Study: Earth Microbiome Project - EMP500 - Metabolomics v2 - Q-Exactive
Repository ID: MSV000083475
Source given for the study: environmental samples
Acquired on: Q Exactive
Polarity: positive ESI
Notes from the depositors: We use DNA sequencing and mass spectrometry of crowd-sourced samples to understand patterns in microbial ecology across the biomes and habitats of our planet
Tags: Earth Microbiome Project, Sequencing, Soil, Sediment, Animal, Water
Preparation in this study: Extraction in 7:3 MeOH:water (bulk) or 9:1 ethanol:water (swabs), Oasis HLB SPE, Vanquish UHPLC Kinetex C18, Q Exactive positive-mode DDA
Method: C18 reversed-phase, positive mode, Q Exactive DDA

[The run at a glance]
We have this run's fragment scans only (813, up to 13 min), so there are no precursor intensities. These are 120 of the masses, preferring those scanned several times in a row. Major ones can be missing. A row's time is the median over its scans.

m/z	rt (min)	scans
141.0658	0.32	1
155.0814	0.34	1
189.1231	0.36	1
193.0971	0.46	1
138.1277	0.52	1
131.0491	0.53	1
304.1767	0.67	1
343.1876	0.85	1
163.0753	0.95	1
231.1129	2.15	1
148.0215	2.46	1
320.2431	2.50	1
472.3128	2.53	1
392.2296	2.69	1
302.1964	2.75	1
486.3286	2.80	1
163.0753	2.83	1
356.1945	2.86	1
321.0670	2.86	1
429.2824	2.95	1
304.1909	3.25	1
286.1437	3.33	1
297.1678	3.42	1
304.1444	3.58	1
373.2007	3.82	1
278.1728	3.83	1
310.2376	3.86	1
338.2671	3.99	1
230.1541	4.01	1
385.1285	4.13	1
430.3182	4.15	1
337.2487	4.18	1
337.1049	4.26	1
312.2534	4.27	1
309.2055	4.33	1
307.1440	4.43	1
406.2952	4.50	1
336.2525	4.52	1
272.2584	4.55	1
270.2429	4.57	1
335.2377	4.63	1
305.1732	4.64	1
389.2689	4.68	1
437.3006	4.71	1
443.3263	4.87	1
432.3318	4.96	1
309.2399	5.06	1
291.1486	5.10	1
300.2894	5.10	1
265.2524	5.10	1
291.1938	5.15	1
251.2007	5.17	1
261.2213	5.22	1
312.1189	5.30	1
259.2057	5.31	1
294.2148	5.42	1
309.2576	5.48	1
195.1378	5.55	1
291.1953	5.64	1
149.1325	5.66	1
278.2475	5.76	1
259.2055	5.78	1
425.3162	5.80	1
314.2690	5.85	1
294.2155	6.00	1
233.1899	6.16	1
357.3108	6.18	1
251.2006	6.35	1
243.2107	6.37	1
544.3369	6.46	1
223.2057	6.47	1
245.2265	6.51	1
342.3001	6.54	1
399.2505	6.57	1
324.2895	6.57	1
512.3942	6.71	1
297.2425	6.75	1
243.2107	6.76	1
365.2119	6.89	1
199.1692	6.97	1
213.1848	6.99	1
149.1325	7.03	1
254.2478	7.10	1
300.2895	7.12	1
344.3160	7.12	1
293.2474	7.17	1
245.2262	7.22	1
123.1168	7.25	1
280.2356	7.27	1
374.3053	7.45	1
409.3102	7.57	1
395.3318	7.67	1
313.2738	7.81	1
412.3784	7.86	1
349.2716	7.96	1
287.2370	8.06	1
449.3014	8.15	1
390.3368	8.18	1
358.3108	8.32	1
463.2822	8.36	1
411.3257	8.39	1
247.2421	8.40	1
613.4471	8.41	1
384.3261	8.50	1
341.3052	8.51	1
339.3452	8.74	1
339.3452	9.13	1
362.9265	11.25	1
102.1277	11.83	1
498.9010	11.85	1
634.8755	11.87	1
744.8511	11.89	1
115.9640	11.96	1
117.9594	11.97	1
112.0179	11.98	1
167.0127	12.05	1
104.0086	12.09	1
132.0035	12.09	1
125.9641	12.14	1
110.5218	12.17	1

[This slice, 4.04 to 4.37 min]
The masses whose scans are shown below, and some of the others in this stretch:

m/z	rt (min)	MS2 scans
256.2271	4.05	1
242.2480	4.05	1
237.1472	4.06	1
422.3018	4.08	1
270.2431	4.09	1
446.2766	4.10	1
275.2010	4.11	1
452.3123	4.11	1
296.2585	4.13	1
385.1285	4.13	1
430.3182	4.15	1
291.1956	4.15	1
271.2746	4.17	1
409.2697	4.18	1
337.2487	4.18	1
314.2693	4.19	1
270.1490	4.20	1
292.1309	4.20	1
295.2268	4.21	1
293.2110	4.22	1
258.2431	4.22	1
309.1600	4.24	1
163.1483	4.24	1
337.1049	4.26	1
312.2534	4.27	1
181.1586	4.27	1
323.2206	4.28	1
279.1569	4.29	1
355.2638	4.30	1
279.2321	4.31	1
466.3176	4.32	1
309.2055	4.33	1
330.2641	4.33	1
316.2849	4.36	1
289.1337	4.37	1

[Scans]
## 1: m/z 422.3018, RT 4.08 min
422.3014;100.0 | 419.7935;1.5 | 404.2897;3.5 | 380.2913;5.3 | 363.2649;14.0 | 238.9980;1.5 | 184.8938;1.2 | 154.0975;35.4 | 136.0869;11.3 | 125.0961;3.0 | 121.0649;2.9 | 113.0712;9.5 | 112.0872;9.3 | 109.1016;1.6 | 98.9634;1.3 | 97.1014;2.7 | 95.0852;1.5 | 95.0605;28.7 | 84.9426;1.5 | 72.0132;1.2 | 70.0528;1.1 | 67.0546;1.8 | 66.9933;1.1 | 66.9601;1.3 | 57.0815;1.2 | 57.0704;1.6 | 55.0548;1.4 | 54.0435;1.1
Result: Likely formula C23H39N3O4 ([M+H]+, ion C23H40N3O4+).
Peak assignments:
- 422.3014 = C23H40N3O4+ precursor
- 404.2897 = C23H38N3O3+
- 380.2913 = C21H38N3O3+
- 363.2649 = C21H35N2O3+
- 154.0975 = C7H12N3O+
- 136.0869 = C7H10N3+
- 125.0961 = C8H13O+
- 121.0649 = C8H9O+
- 113.0712 = C5H9N2O+
- 112.0872 = C5H10N3+
- 109.1016 = C8H13+
- 97.1014 = C7H13+
- 95.0852 = C7H11+
- 95.0605 = C5H7N2+
- 67.0546 = C5H7+
- 57.0704 = C4H9+

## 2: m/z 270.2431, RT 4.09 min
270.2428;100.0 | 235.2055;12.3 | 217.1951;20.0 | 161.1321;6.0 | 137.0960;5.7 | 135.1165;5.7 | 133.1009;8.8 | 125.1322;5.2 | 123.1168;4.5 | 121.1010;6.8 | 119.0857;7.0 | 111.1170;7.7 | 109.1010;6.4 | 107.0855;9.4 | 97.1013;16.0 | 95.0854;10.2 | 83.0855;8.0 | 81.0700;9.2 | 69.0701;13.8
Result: The ion is C16H32NO2+.
Peak assignments:
- 270.2428 = C16H32NO2+ precursor
- 235.2055 = C16H27O+
- 217.1951 = C16H25+
- 137.0960 = C9H13O+
- 135.1165 = C10H15+
- 133.1009 = C10H13+
- 125.1322 = C9H17+
- 123.1168 = C9H15+
- 119.0857 = C9H11+
- 111.1170 = C8H15+
- 109.1010 = C8H13+
- 107.0855 = C8H11+
- 97.1013 = C7H13+
- 95.0854 = C7H11+
- 83.0855 = C6H11+
- 81.0700 = C6H9+
- 69.0701 = C5H9+

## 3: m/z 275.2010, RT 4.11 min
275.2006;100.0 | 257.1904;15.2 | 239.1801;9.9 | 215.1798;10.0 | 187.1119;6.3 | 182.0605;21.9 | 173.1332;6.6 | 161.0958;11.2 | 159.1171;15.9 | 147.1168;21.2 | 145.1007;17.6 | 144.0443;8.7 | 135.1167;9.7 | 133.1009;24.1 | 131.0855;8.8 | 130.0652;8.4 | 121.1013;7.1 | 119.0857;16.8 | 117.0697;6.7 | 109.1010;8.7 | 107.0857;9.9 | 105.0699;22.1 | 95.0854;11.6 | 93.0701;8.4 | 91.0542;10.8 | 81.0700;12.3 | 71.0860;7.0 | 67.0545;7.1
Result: The ion is C18H27O2+. Likely class: Fatty Acyls.
Peak assignments:
- 275.2006 = C18H27O2+ precursor
- 257.1904 = C18H25O+
- 239.1801 = C18H23+
- 215.1798 = C16H23+
- 187.1119 = C13H15O+
- 173.1332 = C13H17+
- 161.0958 = C11H13O+
- 159.1171 = C12H15+
- 147.1168 = C11H15+
- 145.1007 = C11H13+
- 135.1167 = C10H15+
- 133.1009 = C10H13+
- 131.0855 = C10H11+
- 119.0857 = C9H11+
- 117.0697 = C9H9+
- 109.1010 = C8H13+
- 107.0857 = C8H11+
- 105.0699 = C8H9+
- 95.0854 = C7H11+
- 93.0701 = C7H9+
- 91.0542 = C7H7+
- 81.0700 = C6H9+
- 71.0860 = C5H11+
- 67.0545 = C5H7+

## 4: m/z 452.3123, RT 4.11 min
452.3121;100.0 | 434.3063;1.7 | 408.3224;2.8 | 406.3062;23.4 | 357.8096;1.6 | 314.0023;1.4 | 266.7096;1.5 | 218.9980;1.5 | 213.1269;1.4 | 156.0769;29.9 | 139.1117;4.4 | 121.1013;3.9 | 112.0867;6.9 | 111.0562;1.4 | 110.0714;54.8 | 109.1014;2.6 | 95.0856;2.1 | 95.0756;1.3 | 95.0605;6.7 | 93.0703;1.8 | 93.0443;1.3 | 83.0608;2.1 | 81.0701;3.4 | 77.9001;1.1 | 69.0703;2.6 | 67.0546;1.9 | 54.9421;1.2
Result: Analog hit: FA 14:1 amide of histidine | [M+H]+ | delta +88.0524 | +C4H8O2. So [M+H]+ of C24H41N3O5. The scaffold is a hypothesis.
Peak assignments:
- 452.3121 = C24H42N3O5+ precursor
- 406.3062 = C23H40N3O3+
- 156.0769 = C6H10N3O2+
- 110.0714 = C5H8N3+
- 95.0856 = C7H11+
- 95.0605 = C5H7N2+
- 93.0443 = C5H5N2+
- 83.0608 = C4H7N2+
- 69.0703 = C5H9+

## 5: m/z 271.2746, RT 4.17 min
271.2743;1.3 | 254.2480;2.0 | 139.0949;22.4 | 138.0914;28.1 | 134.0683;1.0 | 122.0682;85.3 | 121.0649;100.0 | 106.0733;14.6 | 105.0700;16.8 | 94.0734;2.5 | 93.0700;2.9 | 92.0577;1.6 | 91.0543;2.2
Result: Tentative composition C16H35N2O+. A better scan would help confirm this.

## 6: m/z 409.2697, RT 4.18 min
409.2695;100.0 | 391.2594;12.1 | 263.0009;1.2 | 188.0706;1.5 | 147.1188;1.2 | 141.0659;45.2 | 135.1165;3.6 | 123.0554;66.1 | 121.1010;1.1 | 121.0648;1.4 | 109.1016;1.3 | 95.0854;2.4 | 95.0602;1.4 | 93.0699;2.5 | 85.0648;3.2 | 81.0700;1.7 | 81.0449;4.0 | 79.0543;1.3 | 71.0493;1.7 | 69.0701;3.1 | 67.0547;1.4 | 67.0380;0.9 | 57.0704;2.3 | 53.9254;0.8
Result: Tentative composition C22H37N2O5+.
Peak assignments:
- 409.2695 = C22H37N2O5+ precursor
- 391.2594 = C22H35N2O4+
- 141.0659 = C6H9N2O2+
- 135.1165 = C10H15+
- 123.0554 = C6H7N2O+
- 85.0648 = C5H9O+
- 81.0449 = C4H5N2+
- 69.0701 = C5H9+

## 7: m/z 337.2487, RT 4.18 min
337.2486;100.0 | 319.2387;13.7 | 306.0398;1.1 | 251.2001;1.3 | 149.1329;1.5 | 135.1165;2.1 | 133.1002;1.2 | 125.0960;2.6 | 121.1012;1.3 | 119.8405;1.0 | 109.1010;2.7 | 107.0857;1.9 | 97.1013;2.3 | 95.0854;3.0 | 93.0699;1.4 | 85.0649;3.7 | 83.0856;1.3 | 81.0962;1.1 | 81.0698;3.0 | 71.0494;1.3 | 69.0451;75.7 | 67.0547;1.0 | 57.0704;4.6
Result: Likely formula C19H32N2O3 ([M+H]+, ion C19H33N2O3+).
Peak assignments:
- 337.2486 = C19H33N2O3+ precursor
- 319.2387 = C19H31N2O2+
- 95.0854 = C7H11+
- 85.0649 = C5H9O+
- 81.0698 = C6H9+
- 69.0451 = C3H5N2+
- 57.0704 = C4H9+

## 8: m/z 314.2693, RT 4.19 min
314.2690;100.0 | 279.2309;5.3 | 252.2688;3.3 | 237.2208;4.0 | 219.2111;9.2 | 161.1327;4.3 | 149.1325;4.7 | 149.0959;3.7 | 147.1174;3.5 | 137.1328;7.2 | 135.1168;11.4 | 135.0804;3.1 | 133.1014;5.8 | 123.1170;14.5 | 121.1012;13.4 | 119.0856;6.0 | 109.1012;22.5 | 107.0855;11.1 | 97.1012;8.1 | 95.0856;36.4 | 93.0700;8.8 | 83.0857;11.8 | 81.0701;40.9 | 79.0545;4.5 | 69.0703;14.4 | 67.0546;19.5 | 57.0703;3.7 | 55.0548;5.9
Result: A weak lead: FA 18:2;O, C18H32O3, [M+NH4]+.
Peak assignments:
- 314.2690 = C18H36NO3+ precursor
- 252.2688 = C17H34N+
- 237.2208 = C16H29O+
- 219.2111 = C16H27+
- 161.1327 = C12H17+
- 149.1325 = C11H17+
- 149.0959 = C10H13O+
- 147.1174 = C11H15+
- 137.1328 = C10H17+
- 135.1168 = C10H15+
- 135.0804 = C9H11O+
- 133.1014 = C10H13+
- 123.1170 = C9H15+
- 119.0856 = C9H11+
- 109.1012 = C8H13+
- 107.0855 = C8H11+
- 97.1012 = C7H13+
- 95.0856 = C7H11+
- 93.0700 = C7H9+
- 83.0857 = C6H11+
- 81.0701 = C6H9+
- 79.0545 = C6H7+
- 69.0703 = C5H9+
- 67.0546 = C5H7+
- 57.0703 = C4H9+
- 55.0548 = C4H7+

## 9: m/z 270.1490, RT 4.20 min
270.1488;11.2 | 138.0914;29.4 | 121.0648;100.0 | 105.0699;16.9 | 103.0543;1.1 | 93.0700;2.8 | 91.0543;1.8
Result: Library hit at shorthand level: FA 9:4 amide of tyramine | C17H19NO2 | [M+H]+. Compound class: N-acyl amide.
Peak assignments:
- 270.1488 = C17H20NO2+ precursor
- 138.0914 = C8H12NO+
- 121.0648 = C8H9O+
- 105.0699 = C8H9+
- 103.0543 = C8H7+
- 93.0700 = C7H9+
- 91.0543 = C7H7+

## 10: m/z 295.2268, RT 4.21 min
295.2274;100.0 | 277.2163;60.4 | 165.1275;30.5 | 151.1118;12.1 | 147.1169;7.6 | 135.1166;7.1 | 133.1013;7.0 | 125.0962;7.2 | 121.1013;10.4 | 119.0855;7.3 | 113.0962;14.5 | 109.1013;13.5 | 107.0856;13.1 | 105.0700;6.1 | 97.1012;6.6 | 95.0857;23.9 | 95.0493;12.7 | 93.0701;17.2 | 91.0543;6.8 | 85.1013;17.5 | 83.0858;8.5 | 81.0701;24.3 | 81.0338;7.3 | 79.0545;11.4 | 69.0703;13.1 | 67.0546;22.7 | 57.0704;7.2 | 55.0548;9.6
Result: The ion is C18H31O3+.
Peak assignments:
- 295.2274 = C18H31O3+ precursor
- 277.2163 = C18H29O2+
- 165.1275 = C11H17O+
- 151.1118 = C10H15O+
- 147.1169 = C11H15+
- 135.1166 = C10H15+
- 133.1013 = C10H13+
- 125.0962 = C8H13O+
- 119.0855 = C9H11+
- 113.0962 = C7H13O+
- 109.1013 = C8H13+
- 107.0856 = C8H11+
- 105.0700 = C8H9+
- 97.1012 = C7H13+
- 95.0857 = C7H11+
- 95.0493 = C6H7O+
- 93.0701 = C7H9+
- 91.0543 = C7H7+
- 85.1013 = C6H13+
- 83.0858 = C6H11+
- 81.0701 = C6H9+
- 81.0338 = C5H5O+
- 79.0545 = C6H7+
- 69.0703 = C5H9+
- 67.0546 = C5H7+
- 57.0704 = C4H9+
- 55.0548 = C4H7+

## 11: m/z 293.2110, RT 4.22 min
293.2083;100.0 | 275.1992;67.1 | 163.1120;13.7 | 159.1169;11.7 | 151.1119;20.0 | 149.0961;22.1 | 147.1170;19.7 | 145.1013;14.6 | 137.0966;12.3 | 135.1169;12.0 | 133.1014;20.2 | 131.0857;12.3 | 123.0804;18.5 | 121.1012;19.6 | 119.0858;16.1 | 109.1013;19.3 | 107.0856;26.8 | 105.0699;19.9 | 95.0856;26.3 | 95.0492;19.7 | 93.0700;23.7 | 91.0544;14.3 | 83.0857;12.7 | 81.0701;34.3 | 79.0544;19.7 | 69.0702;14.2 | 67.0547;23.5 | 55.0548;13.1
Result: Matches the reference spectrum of FA 18:2;O3: C18H32O5, ion [M+H-2H2O]+. The places of the oxygens and of any double bond are not determined. Compound class: fatty acid.
Peak assignments:
- 293.2083 = C18H29O3+ precursor
- 163.1120 = C11H15O+
- 159.1169 = C12H15+
- 151.1119 = C10H15O+
- 149.0961 = C10H13O+
- 147.1170 = C11H15+
- 145.1013 = C11H13+
- 137.0966 = C9H13O+
- 135.1169 = C10H15+
- 133.1014 = C10H13+
- 131.0857 = C10H11+
- 123.0804 = C8H11O+
- 119.0858 = C9H11+
- 109.1013 = C8H13+
- 107.0856 = C8H11+
- 105.0699 = C8H9+
- 95.0856 = C7H11+
- 95.0492 = C6H7O+
- 93.0700 = C7H9+
- 91.0544 = C7H7+
- 83.0857 = C6H11+
- 81.0701 = C6H9+
- 79.0544 = C6H7+
- 69.0702 = C5H9+
- 67.0547 = C5H7+
- 55.0548 = C4H7+

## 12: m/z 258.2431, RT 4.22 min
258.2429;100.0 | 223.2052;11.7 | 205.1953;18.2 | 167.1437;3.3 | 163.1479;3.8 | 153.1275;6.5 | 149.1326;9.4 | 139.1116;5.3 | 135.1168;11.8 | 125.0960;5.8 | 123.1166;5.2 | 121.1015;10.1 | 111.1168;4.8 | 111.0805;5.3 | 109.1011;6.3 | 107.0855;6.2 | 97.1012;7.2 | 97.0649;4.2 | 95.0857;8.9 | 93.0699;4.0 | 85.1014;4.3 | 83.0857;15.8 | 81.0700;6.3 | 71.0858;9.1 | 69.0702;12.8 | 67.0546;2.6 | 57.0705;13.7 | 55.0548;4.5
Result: The ion is C15H32NO2+. Likely class: Fatty Acyls.
Peak assignments:
- 258.2429 = C15H32NO2+ precursor
- 223.2052 = C15H27O+
- 205.1953 = C15H25+
- 163.1479 = C12H19+
- 139.1116 = C9H15O+
- 135.1168 = C10H15+
- 125.0960 = C8H13O+
- 123.1166 = C9H15+
- 111.1168 = C8H15+
- 111.0805 = C7H11O+
- 109.1011 = C8H13+
- 107.0855 = C8H11+
- 97.1012 = C7H13+
- 97.0649 = C6H9O+
- 95.0857 = C7H11+
- 93.0699 = C7H9+
- 85.1014 = C6H13+
- 83.0857 = C6H11+
- 81.0700 = C6H9+
- 71.0858 = C5H11+
- 69.0702 = C5H9+
- 67.0546 = C5H7+
- 57.0705 = C4H9+
- 55.0548 = C4H7+

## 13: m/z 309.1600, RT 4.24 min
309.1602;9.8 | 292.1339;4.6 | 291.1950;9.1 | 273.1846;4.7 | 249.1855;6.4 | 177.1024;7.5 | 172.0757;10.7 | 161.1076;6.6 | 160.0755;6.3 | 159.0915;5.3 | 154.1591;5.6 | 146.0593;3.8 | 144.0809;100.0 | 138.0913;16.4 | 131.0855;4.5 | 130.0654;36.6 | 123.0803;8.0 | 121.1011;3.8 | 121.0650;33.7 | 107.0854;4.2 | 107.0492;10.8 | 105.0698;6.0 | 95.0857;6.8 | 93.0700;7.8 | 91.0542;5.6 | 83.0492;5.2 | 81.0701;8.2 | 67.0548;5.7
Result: Likely formula C19H20N2O2 ([M+H]+, ion C19H21N2O2+).
Peak assignments:
- 309.1602 = C19H21N2O2+ precursor
- 292.1339 = C19H18NO2+
- 177.1024 = C10H13N2O+
- 172.0757 = C11H10NO+
- 161.1076 = C10H13N2+
- 160.0755 = C10H10NO+
- 159.0915 = C10H11N2+
- 144.0809 = C10H10N+
- 138.0913 = C8H12NO+
- 131.0855 = C10H11+
- 130.0654 = C9H8N+
- 123.0803 = C8H11O+
- 121.0650 = C8H9O+
- 107.0854 = C8H11+
- 107.0492 = C7H7O+
- 105.0698 = C8H9+
- 95.0857 = C7H11+
- 93.0700 = C7H9+
- 91.0542 = C7H7+
- 83.0492 = C5H7O+
- 81.0701 = C6H9+
- 67.0548 = C5H7+

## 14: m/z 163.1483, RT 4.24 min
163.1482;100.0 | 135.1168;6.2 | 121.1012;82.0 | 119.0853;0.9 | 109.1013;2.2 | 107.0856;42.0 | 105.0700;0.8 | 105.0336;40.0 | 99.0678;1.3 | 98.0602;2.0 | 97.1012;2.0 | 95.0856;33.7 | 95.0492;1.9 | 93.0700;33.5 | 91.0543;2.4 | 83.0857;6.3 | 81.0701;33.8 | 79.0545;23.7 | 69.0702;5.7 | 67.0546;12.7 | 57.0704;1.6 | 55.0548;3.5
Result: The ion is C12H19+.
Peak assignments:
- 163.1482 = C12H19+ precursor
- 135.1168 = C10H15+
- 107.0856 = C8H11+
- 95.0856 = C7H11+
- 93.0700 = C7H9+
- 83.0857 = C6H11+
- 81.0701 = C6H9+
- 79.0545 = C6H7+
- 69.0702 = C5H9+
- 67.0546 = C5H7+
- 55.0548 = C4H7+

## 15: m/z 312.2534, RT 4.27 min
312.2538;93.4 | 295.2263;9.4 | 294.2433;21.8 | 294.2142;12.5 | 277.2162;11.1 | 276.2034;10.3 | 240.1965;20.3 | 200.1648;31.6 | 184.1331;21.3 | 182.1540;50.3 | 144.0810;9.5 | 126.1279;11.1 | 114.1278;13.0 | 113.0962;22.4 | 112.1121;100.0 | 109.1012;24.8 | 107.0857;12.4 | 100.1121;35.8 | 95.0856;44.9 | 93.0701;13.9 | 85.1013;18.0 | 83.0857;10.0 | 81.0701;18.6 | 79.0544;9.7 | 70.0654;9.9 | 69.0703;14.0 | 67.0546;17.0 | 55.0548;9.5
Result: The ion is C18H34NO3+.
Peak assignments:
- 312.2538 = C18H34NO3+ precursor
- 295.2263 = C18H31O3+
- 294.2433 = C18H32NO2+
- 277.2162 = C18H29O2+
- 240.1965 = C14H26NO2+
- 200.1648 = C11H22NO2+
- 184.1331 = C10H18NO2+
- 182.1540 = C11H20NO+
- 144.0810 = C10H10N+
- 126.1279 = C8H16N+
- 114.1278 = C7H16N+
- 113.0962 = C7H13O+
- 112.1121 = C7H14N+
- 109.1012 = C8H13+
- 107.0857 = C8H11+
- 100.1121 = C6H14N+
- 95.0856 = C7H11+
- 93.0701 = C7H9+
- 85.1013 = C6H13+
- 83.0857 = C6H11+
- 81.0701 = C6H9+
- 79.0544 = C6H7+
- 70.0654 = C4H8N+
- 69.0703 = C5H9+
- 67.0546 = C5H7+
- 55.0548 = C4H7+

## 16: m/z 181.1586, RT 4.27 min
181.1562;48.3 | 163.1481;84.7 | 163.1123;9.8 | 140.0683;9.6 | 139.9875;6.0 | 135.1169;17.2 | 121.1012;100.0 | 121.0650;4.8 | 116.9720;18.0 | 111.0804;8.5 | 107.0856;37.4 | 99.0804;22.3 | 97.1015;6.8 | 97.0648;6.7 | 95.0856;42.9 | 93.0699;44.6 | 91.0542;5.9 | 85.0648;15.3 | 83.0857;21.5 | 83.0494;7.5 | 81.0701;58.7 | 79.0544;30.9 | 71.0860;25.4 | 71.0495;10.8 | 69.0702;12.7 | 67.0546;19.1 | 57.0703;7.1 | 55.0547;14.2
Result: The ion is C12H21O+.
Peak assignments:
- 163.1481 = C12H19+
- 135.1169 = C10H15+
- 111.0804 = C7H11O+
- 107.0856 = C8H11+
- 99.0804 = C6H11O+
- 97.1015 = C7H13+
- 97.0648 = C6H9O+
- 95.0856 = C7H11+
- 93.0699 = C7H9+
- 91.0542 = C7H7+
- 85.0648 = C5H9O+
- 83.0857 = C6H11+
- 83.0494 = C5H7O+
- 81.0701 = C6H9+
- 79.0544 = C6H7+
- 71.0860 = C5H11+
- 71.0495 = C4H7O+
- 69.0702 = C5H9+
- 67.0546 = C5H7+
- 57.0703 = C4H9+
- 55.0547 = C4H7+

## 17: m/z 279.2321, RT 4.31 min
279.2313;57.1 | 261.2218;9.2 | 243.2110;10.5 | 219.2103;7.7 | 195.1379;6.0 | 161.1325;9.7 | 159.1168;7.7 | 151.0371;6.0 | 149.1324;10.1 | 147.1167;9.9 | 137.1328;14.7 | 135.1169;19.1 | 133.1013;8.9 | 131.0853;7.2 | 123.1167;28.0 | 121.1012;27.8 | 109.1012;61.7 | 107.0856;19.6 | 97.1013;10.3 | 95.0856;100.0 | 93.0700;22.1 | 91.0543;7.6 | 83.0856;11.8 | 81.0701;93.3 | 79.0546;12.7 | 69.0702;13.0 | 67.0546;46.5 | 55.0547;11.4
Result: The ion is C18H31O2+. Likely class: Fatty Acyls.
Peak assignments:
- 279.2313 = C18H31O2+ precursor
- 261.2218 = C18H29O+
- 243.2110 = C18H27+
- 219.2103 = C16H27+
- 195.1379 = C12H19O2+
- 161.1325 = C12H17+
- 149.1324 = C11H17+
- 147.1167 = C11H15+
- 137.1328 = C10H17+
- 135.1169 = C10H15+
- 133.1013 = C10H13+
- 131.0853 = C10H11+
- 123.1167 = C9H15+
- 109.1012 = C8H13+
- 107.0856 = C8H11+
- 97.1013 = C7H13+
- 95.0856 = C7H11+
- 93.0700 = C7H9+
- 91.0543 = C7H7+
- 83.0856 = C6H11+
- 81.0701 = C6H9+
- 79.0546 = C6H7+
- 69.0702 = C5H9+
- 67.0546 = C5H7+
- 55.0547 = C4H7+

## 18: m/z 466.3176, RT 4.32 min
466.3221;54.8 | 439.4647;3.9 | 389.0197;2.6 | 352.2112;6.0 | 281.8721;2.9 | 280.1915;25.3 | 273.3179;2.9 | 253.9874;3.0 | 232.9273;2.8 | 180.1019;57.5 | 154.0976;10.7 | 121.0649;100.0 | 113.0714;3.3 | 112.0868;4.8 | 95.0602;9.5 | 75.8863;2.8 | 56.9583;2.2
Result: By mass alone: 154.0976 C7H12N3O+, 121.0649 C8H9O+, 95.0602 C5H7N2+. Formula candidates: C27H40N5O2+, score 0.23. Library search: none.

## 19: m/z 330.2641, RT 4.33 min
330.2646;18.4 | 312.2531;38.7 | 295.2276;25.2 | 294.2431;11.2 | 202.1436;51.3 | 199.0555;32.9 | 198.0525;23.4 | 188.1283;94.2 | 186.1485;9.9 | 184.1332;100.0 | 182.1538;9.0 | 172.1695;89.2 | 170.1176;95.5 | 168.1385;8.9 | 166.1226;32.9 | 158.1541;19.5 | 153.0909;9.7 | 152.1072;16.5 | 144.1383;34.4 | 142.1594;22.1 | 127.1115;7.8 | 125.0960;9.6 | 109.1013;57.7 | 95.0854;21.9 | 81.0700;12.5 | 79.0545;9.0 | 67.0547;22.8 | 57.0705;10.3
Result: Likely formula C18H35NO4 ([M+H]+, ion C18H36NO4+).
Peak assignments:
- 330.2646 = C18H36NO4+ precursor
- 312.2531 = C18H34NO3+
- 295.2276 = C18H31O3+
- 294.2431 = C18H32NO2+
- 202.1436 = C10H20NO3+
- 188.1283 = C9H18NO3+
- 186.1485 = C10H20NO2+
- 184.1332 = C10H18NO2+
- 182.1538 = C11H20NO+
- 172.1695 = C10H22NO+
- 170.1176 = C9H16NO2+
- 168.1385 = C10H18NO+
- 166.1226 = C10H16NO+
- 158.1541 = C9H20NO+
- 153.0909 = C9H13O2+
- 152.1072 = C9H14NO+
- 144.1383 = C8H18NO+
- 142.1594 = C9H20N+
- 127.1115 = C8H15O+
- 125.0960 = C8H13O+
- 109.1013 = C8H13+
- 95.0854 = C7H11+
- 81.0700 = C6H9+
- 79.0545 = C6H7+
- 67.0547 = C5H7+
- 57.0705 = C4H9+

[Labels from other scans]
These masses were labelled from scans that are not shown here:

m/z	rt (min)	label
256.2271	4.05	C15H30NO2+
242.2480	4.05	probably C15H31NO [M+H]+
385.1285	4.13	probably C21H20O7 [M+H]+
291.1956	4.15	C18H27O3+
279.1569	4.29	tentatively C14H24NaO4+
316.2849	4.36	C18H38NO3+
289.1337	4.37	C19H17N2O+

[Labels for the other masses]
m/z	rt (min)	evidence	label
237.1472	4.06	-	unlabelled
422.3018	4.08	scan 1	probably C23H39N3O4 [M+H]+
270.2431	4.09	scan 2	C16H32NO2+
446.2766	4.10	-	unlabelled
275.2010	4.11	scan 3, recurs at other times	C18H27O2+ (perhaps background, or a peak's tail)
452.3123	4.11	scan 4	probably C24H41N3O5 [M+H]+
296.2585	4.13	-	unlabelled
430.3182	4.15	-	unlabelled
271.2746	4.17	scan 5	tentatively C16H35N2O+
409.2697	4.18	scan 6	tentatively C22H37N2O5+
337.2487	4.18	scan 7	probably C19H32N2O3 [M+H]+
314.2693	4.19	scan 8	tentatively FA 18:2;O, C18H32O3 [M+NH4]+
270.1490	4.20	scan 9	putatively FA 9:4 amide of tyramine, C17H19NO2 [M+H]+
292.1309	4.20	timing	probably [M+Na]+ of the molecule that gives 270.1490 (putatively FA 9:4 amide of tyramine)
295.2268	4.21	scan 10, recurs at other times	C18H31O3+ (perhaps background, or a peak's tail)
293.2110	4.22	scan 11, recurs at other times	putatively FA 18:2;O3, C18H32O5 [M+H-2H2O]+ (perhaps background, or a peak's tail)
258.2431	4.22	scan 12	C15H32NO2+
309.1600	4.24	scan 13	probably C19H20N2O2 [M+H]+
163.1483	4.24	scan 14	C12H19+
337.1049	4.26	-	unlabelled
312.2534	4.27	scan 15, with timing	probably [M+H-H2O]+ of the molecule that gives 330.2641 (C18H35NO4)
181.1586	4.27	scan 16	C12H21O+
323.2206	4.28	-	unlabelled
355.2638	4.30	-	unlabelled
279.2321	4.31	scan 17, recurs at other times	C18H31O2+ (perhaps background, or a peak's tail)
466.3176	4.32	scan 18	unlabelled
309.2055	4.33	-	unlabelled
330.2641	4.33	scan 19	probably C18H35NO4 [M+H]+

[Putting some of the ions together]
- At 4.20 min, 2 masses probably come from one molecule, putatively FA 9:4 amide of tyramine (C17H19NO2): 270.1490 [M+H]+ and 292.1309 [M+Na]+.
- At 4.33 min, 2 masses probably come from one molecule, C18H35NO4: 330.2641 [M+H]+ and 312.2534 [M+H-H2O]+.